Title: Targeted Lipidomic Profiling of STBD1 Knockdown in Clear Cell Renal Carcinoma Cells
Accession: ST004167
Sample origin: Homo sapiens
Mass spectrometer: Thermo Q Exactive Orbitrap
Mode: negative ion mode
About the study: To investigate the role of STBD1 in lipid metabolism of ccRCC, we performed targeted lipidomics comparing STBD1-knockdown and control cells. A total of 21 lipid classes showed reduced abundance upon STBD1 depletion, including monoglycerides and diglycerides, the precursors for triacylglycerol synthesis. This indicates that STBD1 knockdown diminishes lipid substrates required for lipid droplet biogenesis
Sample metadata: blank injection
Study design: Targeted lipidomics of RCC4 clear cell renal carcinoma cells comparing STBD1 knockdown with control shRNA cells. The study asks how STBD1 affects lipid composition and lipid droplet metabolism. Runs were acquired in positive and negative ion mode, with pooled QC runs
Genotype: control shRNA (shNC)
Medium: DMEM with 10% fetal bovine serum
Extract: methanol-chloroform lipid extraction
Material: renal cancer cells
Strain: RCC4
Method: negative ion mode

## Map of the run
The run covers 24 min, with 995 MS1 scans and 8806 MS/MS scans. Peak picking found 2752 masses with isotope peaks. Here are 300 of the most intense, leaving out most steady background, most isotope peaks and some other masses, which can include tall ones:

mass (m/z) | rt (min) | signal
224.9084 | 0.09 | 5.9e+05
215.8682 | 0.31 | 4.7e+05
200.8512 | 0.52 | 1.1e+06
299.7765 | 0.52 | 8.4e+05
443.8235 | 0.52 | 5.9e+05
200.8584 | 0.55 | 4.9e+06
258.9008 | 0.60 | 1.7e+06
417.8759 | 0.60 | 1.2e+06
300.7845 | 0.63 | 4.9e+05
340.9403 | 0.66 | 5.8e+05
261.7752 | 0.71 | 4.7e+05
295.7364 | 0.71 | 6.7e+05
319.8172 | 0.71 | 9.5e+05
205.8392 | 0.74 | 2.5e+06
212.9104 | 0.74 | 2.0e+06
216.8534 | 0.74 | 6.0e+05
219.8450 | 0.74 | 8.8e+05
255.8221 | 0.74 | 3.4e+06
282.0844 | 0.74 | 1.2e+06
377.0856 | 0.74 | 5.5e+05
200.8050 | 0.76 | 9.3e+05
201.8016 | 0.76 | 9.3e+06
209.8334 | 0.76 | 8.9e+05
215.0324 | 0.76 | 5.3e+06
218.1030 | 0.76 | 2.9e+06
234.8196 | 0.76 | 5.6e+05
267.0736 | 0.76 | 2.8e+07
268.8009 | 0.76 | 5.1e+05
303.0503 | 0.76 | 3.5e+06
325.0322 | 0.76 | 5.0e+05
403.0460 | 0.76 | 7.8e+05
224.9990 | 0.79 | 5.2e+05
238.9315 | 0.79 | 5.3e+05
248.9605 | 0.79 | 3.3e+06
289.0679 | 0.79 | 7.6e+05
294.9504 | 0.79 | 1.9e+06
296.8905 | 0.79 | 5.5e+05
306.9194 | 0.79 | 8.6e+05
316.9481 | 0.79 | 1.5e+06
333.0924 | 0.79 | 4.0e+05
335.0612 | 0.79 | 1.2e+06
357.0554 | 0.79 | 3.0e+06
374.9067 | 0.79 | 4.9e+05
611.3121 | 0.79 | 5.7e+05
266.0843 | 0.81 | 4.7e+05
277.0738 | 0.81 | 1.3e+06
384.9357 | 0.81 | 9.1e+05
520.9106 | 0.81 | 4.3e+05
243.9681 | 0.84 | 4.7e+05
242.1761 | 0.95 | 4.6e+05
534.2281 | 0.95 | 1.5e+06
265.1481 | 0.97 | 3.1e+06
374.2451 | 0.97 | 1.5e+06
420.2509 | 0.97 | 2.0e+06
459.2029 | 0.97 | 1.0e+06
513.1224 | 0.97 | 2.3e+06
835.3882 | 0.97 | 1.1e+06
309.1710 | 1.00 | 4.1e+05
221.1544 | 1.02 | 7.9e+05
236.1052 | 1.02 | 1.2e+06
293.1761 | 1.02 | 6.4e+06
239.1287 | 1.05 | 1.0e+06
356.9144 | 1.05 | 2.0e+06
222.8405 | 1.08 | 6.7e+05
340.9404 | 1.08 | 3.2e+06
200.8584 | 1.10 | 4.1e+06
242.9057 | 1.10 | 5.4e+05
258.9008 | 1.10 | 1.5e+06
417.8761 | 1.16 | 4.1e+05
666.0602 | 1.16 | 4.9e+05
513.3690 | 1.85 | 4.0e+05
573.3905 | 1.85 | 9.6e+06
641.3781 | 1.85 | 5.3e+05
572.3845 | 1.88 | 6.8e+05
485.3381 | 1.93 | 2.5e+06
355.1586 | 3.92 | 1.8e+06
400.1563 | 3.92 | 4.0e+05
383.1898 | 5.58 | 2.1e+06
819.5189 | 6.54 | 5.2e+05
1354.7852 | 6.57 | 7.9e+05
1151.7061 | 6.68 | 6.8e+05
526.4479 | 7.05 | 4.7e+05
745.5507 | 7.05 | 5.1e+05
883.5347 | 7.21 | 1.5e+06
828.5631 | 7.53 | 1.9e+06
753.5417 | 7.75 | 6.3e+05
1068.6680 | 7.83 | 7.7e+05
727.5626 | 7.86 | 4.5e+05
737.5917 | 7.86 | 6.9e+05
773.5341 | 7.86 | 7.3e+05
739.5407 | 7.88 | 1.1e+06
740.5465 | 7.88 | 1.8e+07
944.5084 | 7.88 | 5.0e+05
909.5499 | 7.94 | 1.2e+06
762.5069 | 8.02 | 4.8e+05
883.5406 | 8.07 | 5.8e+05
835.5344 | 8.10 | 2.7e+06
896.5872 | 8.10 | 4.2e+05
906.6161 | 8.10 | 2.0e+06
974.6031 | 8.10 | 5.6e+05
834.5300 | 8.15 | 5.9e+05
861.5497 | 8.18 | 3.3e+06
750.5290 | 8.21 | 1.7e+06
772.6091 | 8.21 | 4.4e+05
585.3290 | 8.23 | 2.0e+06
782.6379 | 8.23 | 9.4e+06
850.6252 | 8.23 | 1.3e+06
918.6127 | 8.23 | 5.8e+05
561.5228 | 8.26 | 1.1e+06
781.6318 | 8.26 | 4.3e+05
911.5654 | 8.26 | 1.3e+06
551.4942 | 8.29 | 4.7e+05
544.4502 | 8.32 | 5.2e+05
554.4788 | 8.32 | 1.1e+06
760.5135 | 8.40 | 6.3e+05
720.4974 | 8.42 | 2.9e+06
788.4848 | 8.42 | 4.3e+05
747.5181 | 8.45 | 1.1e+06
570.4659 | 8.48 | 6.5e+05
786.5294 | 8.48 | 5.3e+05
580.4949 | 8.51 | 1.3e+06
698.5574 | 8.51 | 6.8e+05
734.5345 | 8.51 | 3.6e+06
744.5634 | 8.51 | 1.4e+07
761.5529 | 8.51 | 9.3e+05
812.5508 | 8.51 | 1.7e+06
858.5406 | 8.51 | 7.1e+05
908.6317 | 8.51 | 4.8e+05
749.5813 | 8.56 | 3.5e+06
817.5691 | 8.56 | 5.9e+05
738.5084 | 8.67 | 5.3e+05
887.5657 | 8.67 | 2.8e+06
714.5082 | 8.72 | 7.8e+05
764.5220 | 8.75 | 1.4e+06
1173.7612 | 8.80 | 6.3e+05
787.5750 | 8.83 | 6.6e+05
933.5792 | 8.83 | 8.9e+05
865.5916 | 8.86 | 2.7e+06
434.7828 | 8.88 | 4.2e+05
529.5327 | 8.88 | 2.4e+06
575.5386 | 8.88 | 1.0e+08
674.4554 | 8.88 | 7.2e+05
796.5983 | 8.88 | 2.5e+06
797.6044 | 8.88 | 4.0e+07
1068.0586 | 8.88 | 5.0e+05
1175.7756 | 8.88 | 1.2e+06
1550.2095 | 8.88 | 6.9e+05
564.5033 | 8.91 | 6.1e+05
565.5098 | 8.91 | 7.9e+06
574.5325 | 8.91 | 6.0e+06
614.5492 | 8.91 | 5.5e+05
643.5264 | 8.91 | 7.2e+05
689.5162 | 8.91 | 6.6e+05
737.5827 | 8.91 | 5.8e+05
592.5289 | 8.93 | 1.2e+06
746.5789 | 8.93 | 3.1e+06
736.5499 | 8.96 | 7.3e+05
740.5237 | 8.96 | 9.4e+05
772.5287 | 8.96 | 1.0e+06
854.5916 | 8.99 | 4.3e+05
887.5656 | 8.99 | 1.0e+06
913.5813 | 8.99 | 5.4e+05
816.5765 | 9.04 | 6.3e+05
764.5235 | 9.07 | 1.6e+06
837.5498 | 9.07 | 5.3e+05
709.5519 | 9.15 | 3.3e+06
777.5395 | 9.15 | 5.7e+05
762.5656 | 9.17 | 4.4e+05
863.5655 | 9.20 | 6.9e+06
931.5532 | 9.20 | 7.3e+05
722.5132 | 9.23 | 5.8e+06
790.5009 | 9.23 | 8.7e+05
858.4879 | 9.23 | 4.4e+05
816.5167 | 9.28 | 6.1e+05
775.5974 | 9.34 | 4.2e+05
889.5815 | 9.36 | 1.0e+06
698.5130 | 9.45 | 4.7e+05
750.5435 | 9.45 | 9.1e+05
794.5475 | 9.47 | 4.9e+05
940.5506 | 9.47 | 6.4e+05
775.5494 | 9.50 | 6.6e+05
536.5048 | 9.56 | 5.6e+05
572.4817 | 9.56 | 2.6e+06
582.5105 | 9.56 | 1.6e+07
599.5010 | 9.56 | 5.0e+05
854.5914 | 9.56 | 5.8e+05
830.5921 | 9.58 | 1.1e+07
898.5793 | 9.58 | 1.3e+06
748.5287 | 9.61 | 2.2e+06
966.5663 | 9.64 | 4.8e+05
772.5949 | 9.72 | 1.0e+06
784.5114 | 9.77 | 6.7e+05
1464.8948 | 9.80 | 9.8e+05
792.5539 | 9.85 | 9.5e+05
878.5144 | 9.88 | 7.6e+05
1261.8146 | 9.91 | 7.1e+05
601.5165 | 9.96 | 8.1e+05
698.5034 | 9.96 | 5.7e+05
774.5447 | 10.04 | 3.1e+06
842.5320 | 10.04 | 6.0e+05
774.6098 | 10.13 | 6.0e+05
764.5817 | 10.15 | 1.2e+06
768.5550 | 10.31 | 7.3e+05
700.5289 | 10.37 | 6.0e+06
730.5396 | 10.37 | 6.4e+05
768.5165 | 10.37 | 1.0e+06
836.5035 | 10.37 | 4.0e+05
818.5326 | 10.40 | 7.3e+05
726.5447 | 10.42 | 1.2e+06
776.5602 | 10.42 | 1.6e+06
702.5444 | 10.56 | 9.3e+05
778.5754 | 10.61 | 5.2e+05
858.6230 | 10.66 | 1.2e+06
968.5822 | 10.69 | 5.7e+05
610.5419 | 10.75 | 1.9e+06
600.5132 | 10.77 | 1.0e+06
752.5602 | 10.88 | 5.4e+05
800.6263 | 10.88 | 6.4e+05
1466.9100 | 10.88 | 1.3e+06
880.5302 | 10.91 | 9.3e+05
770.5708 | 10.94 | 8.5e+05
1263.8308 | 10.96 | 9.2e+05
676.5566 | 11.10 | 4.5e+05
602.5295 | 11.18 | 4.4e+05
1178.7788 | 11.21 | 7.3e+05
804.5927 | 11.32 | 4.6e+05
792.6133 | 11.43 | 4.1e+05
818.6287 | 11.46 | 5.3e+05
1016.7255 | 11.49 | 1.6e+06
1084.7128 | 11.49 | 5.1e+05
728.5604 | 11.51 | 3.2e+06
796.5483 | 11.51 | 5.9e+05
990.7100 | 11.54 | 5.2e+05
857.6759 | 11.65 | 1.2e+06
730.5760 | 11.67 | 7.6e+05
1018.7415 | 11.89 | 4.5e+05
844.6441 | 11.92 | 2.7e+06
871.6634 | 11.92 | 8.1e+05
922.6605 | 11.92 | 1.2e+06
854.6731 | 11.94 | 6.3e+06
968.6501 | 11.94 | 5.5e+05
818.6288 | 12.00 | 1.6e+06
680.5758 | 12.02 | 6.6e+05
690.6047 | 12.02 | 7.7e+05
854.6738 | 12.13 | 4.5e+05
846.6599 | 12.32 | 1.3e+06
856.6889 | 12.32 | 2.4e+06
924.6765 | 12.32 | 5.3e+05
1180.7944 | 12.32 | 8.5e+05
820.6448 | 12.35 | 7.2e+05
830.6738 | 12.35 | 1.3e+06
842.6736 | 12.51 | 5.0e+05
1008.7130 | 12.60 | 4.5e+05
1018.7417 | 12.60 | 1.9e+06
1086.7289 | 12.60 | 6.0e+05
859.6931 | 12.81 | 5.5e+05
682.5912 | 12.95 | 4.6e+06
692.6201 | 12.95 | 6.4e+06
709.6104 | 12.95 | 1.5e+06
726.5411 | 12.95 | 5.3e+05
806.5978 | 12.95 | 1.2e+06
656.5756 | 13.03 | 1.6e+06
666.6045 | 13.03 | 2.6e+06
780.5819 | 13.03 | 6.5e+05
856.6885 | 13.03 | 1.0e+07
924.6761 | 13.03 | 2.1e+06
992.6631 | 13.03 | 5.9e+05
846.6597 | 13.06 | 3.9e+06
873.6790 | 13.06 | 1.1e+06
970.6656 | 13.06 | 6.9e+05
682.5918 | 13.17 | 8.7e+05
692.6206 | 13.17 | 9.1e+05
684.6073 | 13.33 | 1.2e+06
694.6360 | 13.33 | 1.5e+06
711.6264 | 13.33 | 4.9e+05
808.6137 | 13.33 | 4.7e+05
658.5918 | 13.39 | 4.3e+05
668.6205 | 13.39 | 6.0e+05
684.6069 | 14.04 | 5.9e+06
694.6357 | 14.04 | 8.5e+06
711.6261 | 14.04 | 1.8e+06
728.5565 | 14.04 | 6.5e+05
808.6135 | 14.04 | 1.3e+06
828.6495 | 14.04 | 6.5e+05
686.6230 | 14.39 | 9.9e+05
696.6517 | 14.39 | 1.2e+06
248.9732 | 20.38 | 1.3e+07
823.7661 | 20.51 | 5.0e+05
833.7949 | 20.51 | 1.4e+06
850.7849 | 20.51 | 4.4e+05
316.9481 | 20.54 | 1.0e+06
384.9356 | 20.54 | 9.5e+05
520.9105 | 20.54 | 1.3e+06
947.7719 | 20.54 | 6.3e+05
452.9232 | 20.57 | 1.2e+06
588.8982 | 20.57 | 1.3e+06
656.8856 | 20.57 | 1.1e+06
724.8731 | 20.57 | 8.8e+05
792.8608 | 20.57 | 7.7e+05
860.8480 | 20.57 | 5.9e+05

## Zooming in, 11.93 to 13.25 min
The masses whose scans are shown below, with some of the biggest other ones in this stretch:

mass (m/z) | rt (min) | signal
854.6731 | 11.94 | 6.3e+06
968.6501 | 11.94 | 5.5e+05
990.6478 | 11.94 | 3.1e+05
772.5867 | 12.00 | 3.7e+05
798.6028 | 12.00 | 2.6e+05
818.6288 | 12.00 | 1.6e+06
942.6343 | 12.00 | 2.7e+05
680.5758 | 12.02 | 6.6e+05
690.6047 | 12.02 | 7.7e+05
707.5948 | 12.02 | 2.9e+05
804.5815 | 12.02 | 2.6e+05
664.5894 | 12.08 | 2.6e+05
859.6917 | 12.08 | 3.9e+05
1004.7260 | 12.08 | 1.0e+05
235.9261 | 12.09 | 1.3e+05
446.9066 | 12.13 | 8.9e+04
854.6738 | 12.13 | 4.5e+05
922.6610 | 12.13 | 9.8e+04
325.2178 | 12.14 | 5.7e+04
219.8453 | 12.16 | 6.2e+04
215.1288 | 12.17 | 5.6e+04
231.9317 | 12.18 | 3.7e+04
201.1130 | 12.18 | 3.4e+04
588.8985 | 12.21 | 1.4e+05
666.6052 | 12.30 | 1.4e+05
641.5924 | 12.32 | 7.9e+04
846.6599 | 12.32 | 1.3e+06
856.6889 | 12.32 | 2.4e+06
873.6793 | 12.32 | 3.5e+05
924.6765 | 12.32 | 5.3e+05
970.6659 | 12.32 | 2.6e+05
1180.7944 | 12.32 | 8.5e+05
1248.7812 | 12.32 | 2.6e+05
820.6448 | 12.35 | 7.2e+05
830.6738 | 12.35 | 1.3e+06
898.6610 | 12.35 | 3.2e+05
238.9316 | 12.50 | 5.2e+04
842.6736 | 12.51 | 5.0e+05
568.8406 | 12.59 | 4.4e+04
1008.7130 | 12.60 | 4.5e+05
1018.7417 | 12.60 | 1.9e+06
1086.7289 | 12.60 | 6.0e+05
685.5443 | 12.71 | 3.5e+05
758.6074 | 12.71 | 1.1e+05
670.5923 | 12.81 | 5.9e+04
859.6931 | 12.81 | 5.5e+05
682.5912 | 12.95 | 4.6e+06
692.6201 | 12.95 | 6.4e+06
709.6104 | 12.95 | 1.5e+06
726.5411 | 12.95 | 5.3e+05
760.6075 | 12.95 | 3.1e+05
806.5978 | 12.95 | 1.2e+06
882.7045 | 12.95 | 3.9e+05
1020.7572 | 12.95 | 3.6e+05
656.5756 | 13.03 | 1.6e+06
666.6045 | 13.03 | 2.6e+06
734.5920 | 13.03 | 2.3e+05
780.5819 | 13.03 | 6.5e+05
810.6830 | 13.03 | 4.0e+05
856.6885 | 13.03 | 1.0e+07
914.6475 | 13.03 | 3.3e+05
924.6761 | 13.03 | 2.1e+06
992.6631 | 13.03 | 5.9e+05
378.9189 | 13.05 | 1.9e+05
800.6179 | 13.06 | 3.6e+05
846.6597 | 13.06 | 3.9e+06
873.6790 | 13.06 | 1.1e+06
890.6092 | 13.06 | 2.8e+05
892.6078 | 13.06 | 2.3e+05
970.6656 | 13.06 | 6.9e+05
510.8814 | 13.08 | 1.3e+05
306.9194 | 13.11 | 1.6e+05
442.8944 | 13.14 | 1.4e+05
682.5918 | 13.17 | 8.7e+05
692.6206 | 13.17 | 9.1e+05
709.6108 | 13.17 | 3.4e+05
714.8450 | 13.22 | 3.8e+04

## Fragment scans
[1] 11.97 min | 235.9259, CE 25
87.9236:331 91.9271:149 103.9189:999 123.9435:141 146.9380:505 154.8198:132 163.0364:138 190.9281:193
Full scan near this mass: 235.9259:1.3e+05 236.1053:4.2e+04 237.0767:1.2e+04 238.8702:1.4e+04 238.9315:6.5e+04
Reads as inorganic or metal-containing ion. Estimated probability 0.80.

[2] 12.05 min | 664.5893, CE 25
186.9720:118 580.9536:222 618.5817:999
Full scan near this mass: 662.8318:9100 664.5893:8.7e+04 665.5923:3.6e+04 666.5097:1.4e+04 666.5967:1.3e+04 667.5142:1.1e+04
Ion formula probably C41H78NO5-. Estimated probability 0.90.
Assigned peaks: 618.5817 C40H76NO3- (loss of CH2O2)

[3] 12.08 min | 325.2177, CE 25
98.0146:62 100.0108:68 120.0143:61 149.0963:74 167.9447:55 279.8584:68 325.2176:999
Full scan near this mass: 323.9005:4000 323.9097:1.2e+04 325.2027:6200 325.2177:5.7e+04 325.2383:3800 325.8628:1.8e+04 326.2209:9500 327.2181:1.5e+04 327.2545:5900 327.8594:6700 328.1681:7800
Ion formula probably C22H29O2-. This scan alone may not settle the call.

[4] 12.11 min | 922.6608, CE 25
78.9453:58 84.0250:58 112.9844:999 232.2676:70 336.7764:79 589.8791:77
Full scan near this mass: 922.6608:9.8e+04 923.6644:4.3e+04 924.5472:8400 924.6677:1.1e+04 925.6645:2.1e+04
Ion formula probably C50H91F3NO10-. Another ion of the same compound would help confirm this.

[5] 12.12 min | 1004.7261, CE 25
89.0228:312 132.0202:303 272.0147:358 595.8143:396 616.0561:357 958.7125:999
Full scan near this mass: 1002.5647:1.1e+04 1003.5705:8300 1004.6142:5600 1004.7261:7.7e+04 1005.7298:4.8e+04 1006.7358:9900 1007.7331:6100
Ion formula probably C54H102NO15-. Much of the strong signal is not assigned to this ion.

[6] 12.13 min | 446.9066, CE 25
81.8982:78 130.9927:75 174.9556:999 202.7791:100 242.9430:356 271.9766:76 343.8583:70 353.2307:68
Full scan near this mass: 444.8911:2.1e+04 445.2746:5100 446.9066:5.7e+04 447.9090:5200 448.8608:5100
Reads as inorganic or metal-containing ion. Estimated probability 0.65.

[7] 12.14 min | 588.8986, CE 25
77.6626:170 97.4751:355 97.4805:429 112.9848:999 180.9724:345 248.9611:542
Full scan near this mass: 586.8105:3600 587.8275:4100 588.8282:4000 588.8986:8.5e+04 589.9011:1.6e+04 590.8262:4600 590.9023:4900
Reads as inorganic or metal-containing ion. Estimated probability 0.80.

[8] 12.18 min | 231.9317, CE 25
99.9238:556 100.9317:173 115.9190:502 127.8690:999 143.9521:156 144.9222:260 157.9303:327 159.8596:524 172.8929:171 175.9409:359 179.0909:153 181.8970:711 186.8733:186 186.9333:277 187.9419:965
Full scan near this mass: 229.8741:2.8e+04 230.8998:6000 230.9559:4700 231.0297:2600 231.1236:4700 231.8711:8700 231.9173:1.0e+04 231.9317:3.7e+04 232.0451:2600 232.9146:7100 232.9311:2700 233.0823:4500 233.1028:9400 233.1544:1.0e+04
Reads as inorganic or metal-containing ion. Estimated probability 0.80.

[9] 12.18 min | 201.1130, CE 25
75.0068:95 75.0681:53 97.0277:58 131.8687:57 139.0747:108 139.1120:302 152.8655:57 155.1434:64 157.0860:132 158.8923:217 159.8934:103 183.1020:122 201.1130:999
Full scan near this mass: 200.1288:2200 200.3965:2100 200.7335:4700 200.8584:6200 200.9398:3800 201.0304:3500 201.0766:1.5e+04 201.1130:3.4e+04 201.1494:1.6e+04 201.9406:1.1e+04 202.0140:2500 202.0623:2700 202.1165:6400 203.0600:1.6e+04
Ion formula probably C10H17O4-. This scan alone may not settle the call. The spectrum may be mixed.

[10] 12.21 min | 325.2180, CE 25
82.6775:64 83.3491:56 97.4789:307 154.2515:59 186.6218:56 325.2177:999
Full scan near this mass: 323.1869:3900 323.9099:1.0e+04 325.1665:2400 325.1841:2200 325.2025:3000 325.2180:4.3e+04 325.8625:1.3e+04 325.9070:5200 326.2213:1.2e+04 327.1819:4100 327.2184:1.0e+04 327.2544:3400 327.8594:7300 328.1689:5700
Ion formula C22H29O2-; adduct and structure open. This scan alone may not settle the call.

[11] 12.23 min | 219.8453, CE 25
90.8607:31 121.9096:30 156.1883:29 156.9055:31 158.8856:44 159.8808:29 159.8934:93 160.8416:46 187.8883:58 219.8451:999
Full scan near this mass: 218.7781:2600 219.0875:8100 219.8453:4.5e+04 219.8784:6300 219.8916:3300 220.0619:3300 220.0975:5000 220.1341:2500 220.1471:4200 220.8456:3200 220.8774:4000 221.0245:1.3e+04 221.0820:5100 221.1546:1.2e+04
Reads as inorganic or metal-containing ion. Estimated probability 0.80.

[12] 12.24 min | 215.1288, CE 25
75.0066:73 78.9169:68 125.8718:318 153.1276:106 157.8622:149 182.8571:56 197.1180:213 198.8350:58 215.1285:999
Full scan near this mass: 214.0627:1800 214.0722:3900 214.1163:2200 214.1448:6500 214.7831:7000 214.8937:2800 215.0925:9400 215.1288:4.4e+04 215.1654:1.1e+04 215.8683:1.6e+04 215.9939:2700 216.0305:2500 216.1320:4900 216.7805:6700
Ion formula probably C11H19O4-. The call may need more than this one scan.

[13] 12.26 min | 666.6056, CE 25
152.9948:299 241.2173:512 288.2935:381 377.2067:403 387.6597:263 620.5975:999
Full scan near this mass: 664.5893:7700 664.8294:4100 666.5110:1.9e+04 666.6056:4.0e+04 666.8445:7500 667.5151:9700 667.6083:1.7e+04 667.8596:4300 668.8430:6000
Ion formula C41H80NO5-; adduct and structure open. Estimated probability 0.97. Class: Sphingolipids. This scan alone may not settle the call.
Assigned peaks: 241.2173 C15H29O2-; 620.5975 C40H78NO3- (loss of CH2O2)

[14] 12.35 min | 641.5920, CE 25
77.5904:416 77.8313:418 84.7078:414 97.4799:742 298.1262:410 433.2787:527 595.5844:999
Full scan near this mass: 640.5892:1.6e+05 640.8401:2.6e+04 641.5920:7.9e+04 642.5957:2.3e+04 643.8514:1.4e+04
Ion formula C39H78NO5-; adduct and structure open. What was isolated is the M+1 isotope of that ion.

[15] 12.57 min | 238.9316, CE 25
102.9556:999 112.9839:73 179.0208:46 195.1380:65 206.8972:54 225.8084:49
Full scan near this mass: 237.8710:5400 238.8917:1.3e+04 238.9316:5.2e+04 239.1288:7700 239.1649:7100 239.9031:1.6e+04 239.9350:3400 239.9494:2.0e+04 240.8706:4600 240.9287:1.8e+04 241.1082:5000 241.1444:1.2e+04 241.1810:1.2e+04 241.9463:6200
Likely salt cluster ion: C3H3O6ClNa3-. This scan alone may not settle the call. Estimated probability 0.92.

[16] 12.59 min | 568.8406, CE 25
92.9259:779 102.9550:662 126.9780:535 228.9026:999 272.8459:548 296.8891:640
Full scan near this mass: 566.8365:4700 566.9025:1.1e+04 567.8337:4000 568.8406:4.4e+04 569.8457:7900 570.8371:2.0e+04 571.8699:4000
Reads as inorganic or metal-containing ion. Estimated probability 0.80.

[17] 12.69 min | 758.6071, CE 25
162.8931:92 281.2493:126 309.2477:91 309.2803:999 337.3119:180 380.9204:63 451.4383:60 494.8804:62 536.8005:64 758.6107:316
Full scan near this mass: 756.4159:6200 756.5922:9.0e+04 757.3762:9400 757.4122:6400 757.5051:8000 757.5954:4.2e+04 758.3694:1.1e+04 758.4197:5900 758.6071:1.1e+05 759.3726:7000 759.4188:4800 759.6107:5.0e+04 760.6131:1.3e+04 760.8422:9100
Probably PE O-38:1, C43H86NO7P, as [M-H]-. Estimated probability 0.75.
Assigned peaks: 281.2493 C18H33O2-; 309.2803 C20H37O2-; 337.3119 C22H41O2-; 758.6107 C43H85NO7P- precursor

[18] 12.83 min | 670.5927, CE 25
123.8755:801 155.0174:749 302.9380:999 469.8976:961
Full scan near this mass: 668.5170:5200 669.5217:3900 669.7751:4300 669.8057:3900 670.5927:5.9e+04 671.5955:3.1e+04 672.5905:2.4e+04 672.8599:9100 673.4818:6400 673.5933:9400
Reads as inorganic or metal-containing ion. Estimated probability 0.65.

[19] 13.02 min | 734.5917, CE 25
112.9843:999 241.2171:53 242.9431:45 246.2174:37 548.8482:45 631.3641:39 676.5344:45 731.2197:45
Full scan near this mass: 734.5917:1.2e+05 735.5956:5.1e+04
Ion formula C42H81NNaO7-; adduct and structure open. Another ion of the same compound would help confirm this.

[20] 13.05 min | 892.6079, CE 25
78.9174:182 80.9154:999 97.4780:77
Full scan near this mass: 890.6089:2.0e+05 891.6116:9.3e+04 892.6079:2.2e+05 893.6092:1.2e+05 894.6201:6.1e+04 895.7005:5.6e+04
Ion formula probably C50H87NO10P-. Much of the strong signal is not assigned to this ion.

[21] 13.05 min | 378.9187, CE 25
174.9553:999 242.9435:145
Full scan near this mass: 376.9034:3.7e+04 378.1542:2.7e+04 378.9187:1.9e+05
Reads as inorganic or metal-containing ion. Estimated probability 0.80.

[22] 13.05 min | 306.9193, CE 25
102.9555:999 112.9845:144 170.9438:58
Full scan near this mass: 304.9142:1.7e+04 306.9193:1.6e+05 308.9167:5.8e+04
Likely salt cluster ion: C4H4O8ClNa4-. This scan alone may not settle the call. Estimated probability 0.95.

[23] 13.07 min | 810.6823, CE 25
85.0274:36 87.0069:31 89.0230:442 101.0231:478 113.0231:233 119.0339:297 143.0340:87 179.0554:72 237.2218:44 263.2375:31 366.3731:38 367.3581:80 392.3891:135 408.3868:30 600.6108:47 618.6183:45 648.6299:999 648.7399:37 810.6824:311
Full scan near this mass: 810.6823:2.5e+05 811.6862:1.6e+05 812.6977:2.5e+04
Lipid HexCer 42:1;O2 (C48H93NO8, [M-H]-); chains and positions are not fixed.

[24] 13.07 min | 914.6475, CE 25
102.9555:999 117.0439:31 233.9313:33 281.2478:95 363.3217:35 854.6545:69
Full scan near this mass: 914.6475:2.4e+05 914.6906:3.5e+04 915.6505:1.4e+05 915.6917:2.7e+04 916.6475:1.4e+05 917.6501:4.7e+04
Ion formula probably C49H94ClNNaO10-. Another ion of the same compound would help confirm this.

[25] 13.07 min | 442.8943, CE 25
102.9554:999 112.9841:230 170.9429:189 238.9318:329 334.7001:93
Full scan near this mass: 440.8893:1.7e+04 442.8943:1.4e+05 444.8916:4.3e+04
Reads as inorganic or metal-containing ion. Estimated probability 0.80.

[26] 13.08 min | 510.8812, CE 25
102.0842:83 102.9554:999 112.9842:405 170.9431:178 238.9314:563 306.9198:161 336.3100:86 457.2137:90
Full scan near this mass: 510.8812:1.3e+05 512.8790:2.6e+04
Reads as inorganic or metal-containing ion. Estimated probability 0.80.

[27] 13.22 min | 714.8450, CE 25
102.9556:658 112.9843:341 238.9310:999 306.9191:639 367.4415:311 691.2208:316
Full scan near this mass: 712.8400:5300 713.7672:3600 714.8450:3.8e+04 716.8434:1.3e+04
Likely salt cluster ion: C10H10O20ClNa10-. This scan alone may not settle the call. Estimated probability 0.76.

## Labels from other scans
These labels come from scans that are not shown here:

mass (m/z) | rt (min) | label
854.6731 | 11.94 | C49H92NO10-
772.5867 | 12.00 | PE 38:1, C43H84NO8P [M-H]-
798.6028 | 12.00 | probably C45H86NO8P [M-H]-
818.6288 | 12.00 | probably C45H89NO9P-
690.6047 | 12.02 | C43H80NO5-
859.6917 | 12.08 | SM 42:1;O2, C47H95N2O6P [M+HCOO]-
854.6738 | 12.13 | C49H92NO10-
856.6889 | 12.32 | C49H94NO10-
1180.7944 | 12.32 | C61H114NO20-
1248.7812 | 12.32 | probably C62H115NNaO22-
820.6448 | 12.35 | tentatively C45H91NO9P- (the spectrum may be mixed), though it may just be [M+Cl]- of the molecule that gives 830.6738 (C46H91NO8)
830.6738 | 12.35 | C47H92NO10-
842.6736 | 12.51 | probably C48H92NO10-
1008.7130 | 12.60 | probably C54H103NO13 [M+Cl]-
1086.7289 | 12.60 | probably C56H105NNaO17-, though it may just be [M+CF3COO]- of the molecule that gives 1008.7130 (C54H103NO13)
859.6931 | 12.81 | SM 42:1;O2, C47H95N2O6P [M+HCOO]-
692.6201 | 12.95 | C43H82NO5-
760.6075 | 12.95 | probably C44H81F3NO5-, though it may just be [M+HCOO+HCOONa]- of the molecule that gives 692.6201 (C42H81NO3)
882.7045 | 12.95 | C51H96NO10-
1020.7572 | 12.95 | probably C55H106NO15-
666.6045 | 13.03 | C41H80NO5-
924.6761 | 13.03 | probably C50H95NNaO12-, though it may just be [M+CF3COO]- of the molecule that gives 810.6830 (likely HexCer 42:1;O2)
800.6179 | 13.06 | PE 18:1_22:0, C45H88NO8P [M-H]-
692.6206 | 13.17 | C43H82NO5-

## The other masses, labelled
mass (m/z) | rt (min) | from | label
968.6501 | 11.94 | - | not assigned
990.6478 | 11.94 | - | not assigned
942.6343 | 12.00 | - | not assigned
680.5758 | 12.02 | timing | probably [M+Cl]- of the molecule that gives 690.6047 (C42H79NO3)
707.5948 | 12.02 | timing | probably [M+NO3]- of the molecule that gives 690.6047 (C42H79NO3)
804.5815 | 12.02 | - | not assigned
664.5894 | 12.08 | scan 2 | tentatively C41H78NO5-
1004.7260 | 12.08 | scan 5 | tentatively C54H102NO15- (the spectrum may be mixed)
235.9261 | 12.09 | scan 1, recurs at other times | probably an inorganic or metal-containing ion (perhaps background, or a peak's tail)
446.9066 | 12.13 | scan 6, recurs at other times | probably an inorganic or metal-containing ion (perhaps background, or a peak's tail)
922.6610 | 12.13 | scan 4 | tentatively C50H91F3NO10-
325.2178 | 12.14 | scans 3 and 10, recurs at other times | tentatively C22H29O2- (perhaps background, or a peak's tail)
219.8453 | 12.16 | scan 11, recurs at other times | probably an inorganic or metal-containing ion (perhaps background, or a peak's tail)
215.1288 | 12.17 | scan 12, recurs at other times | tentatively C11H19O4- (perhaps background, or a peak's tail)
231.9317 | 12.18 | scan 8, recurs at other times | probably an inorganic or metal-containing ion (perhaps background, or a peak's tail)
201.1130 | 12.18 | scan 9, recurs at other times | tentatively C10H17O4- (the spectrum may be mixed) (perhaps background, or a peak's tail)
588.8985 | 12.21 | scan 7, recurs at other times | probably an inorganic or metal-containing ion (perhaps background, or a peak's tail)
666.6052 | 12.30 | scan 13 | probably C41H80NO5-
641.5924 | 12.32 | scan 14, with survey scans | probably an isotope peak of 640.5891
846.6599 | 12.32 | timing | probably [M+Cl]- of the molecule that gives 856.6889 (C48H93NO8)
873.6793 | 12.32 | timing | probably [M+NO3]- of the molecule that gives 856.6889 (C48H93NO8)
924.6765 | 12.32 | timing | probably [M+HCOO+HCOONa]- of the molecule that gives 856.6889 (C48H93NO8)
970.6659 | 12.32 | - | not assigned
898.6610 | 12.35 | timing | probably [M+HCOO+HCOONa]- of the molecule that gives 830.6738 (C46H91NO8)
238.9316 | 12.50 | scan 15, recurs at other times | probably a salt cluster ion (perhaps background, or a peak's tail)
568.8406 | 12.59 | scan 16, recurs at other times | probably an inorganic or metal-containing ion (perhaps background, or a peak's tail)
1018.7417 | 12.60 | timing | probably [M+HCOO]- of the molecule that gives 1008.7130 (C54H103NO13)
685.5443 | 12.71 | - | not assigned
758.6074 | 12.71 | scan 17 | likely PE O-38:1, C43H86NO7P [M-H]-
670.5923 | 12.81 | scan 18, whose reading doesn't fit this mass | not assigned
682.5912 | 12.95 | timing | probably [M+Cl]- of the molecule that gives 692.6201 (C42H81NO3)
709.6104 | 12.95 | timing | probably [M+NO3]- of the molecule that gives 692.6201 (C42H81NO3)
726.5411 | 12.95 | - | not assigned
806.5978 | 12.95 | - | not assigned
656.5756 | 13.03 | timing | probably [M+Cl]- of the molecule that gives 666.6045 (C40H79NO3)
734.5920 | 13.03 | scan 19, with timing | probably [M+HCOO+HCOONa]- of the molecule that gives 666.6045 (C40H79NO3)
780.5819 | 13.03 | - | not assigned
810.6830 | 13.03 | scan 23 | likely HexCer 42:1;O2, C48H93NO8 [M-H]-
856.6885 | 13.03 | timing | probably [M+HCOO]- of the molecule that gives 810.6830 (likely HexCer 42:1;O2)
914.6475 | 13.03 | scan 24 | tentatively C49H94ClNNaO10-
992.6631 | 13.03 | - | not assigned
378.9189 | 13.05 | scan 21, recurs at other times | probably an inorganic or metal-containing ion (perhaps background, or a peak's tail)
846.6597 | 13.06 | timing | probably [M+Cl]- of the molecule that gives 810.6830 (likely HexCer 42:1;O2)
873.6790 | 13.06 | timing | probably [M+NO3]- of the molecule that gives 810.6830 (likely HexCer 42:1;O2)
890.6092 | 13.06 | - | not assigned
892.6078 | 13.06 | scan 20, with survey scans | probably an isotope peak of 890.6092, and not the ion that its scan alone suggests
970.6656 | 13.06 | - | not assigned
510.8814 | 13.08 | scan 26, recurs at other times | probably an inorganic or metal-containing ion (perhaps background, or a peak's tail)
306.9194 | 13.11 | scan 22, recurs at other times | probably a salt cluster ion (perhaps background, or a peak's tail)
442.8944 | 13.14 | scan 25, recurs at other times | probably an inorganic or metal-containing ion (perhaps background, or a peak's tail)
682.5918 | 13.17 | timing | probably [M+Cl]- of the molecule that gives 692.6206 (C42H81NO3)
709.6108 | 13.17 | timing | probably [M+NO3]- of the molecule that gives 692.6206 (C42H81NO3)
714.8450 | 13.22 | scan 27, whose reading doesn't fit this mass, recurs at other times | not assigned (perhaps background, or a peak's tail)

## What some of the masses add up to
- At 12.02 min, 3 masses probably come from one molecule, C42H79NO3: 690.6047 [M+HCOO]-, 680.5758 [M+Cl]- and 707.5948 [M+NO3]-.
- At 12.32 min, 4 masses probably come from one molecule, C48H93NO8: 856.6889 [M+HCOO]-, 846.6599 [M+Cl]-, 873.6793 [M+NO3]- and 924.6765 [M+HCOO+HCOONa]-.
- At 12.35 min, 2 masses probably come from one molecule, C46H91NO8: 830.6738 [M+HCOO]- and 898.6610 [M+HCOO+HCOONa]-.
- At 12.60 min, 2 masses probably come from one molecule, C54H103NO13: 1008.7130 [M+Cl]- and 1018.7417 [M+HCOO]-.
- At 12.95 min, 3 masses probably come from one molecule, C42H81NO3: 692.6201 [M+HCOO]-, 682.5912 [M+Cl]- and 709.6104 [M+NO3]-.
- At 13.03 min, 4 masses probably come from one molecule, likely HexCer 42:1;O2 (C48H93NO8): 810.6830 [M-H]-, 856.6885 [M+HCOO]-, 846.6597 [M+Cl]- and 873.6790 [M+NO3]-.
- At 13.03 min, 3 masses probably come from one molecule, C40H79NO3: 666.6045 [M+HCOO]-, 656.5756 [M+Cl]- and 734.5920 [M+HCOO+HCOONa]-.
- At 13.17 min, 3 masses probably come from one molecule, C42H81NO3: 692.6206 [M+HCOO]-, 682.5918 [M+Cl]- and 709.6108 [M+NO3]-.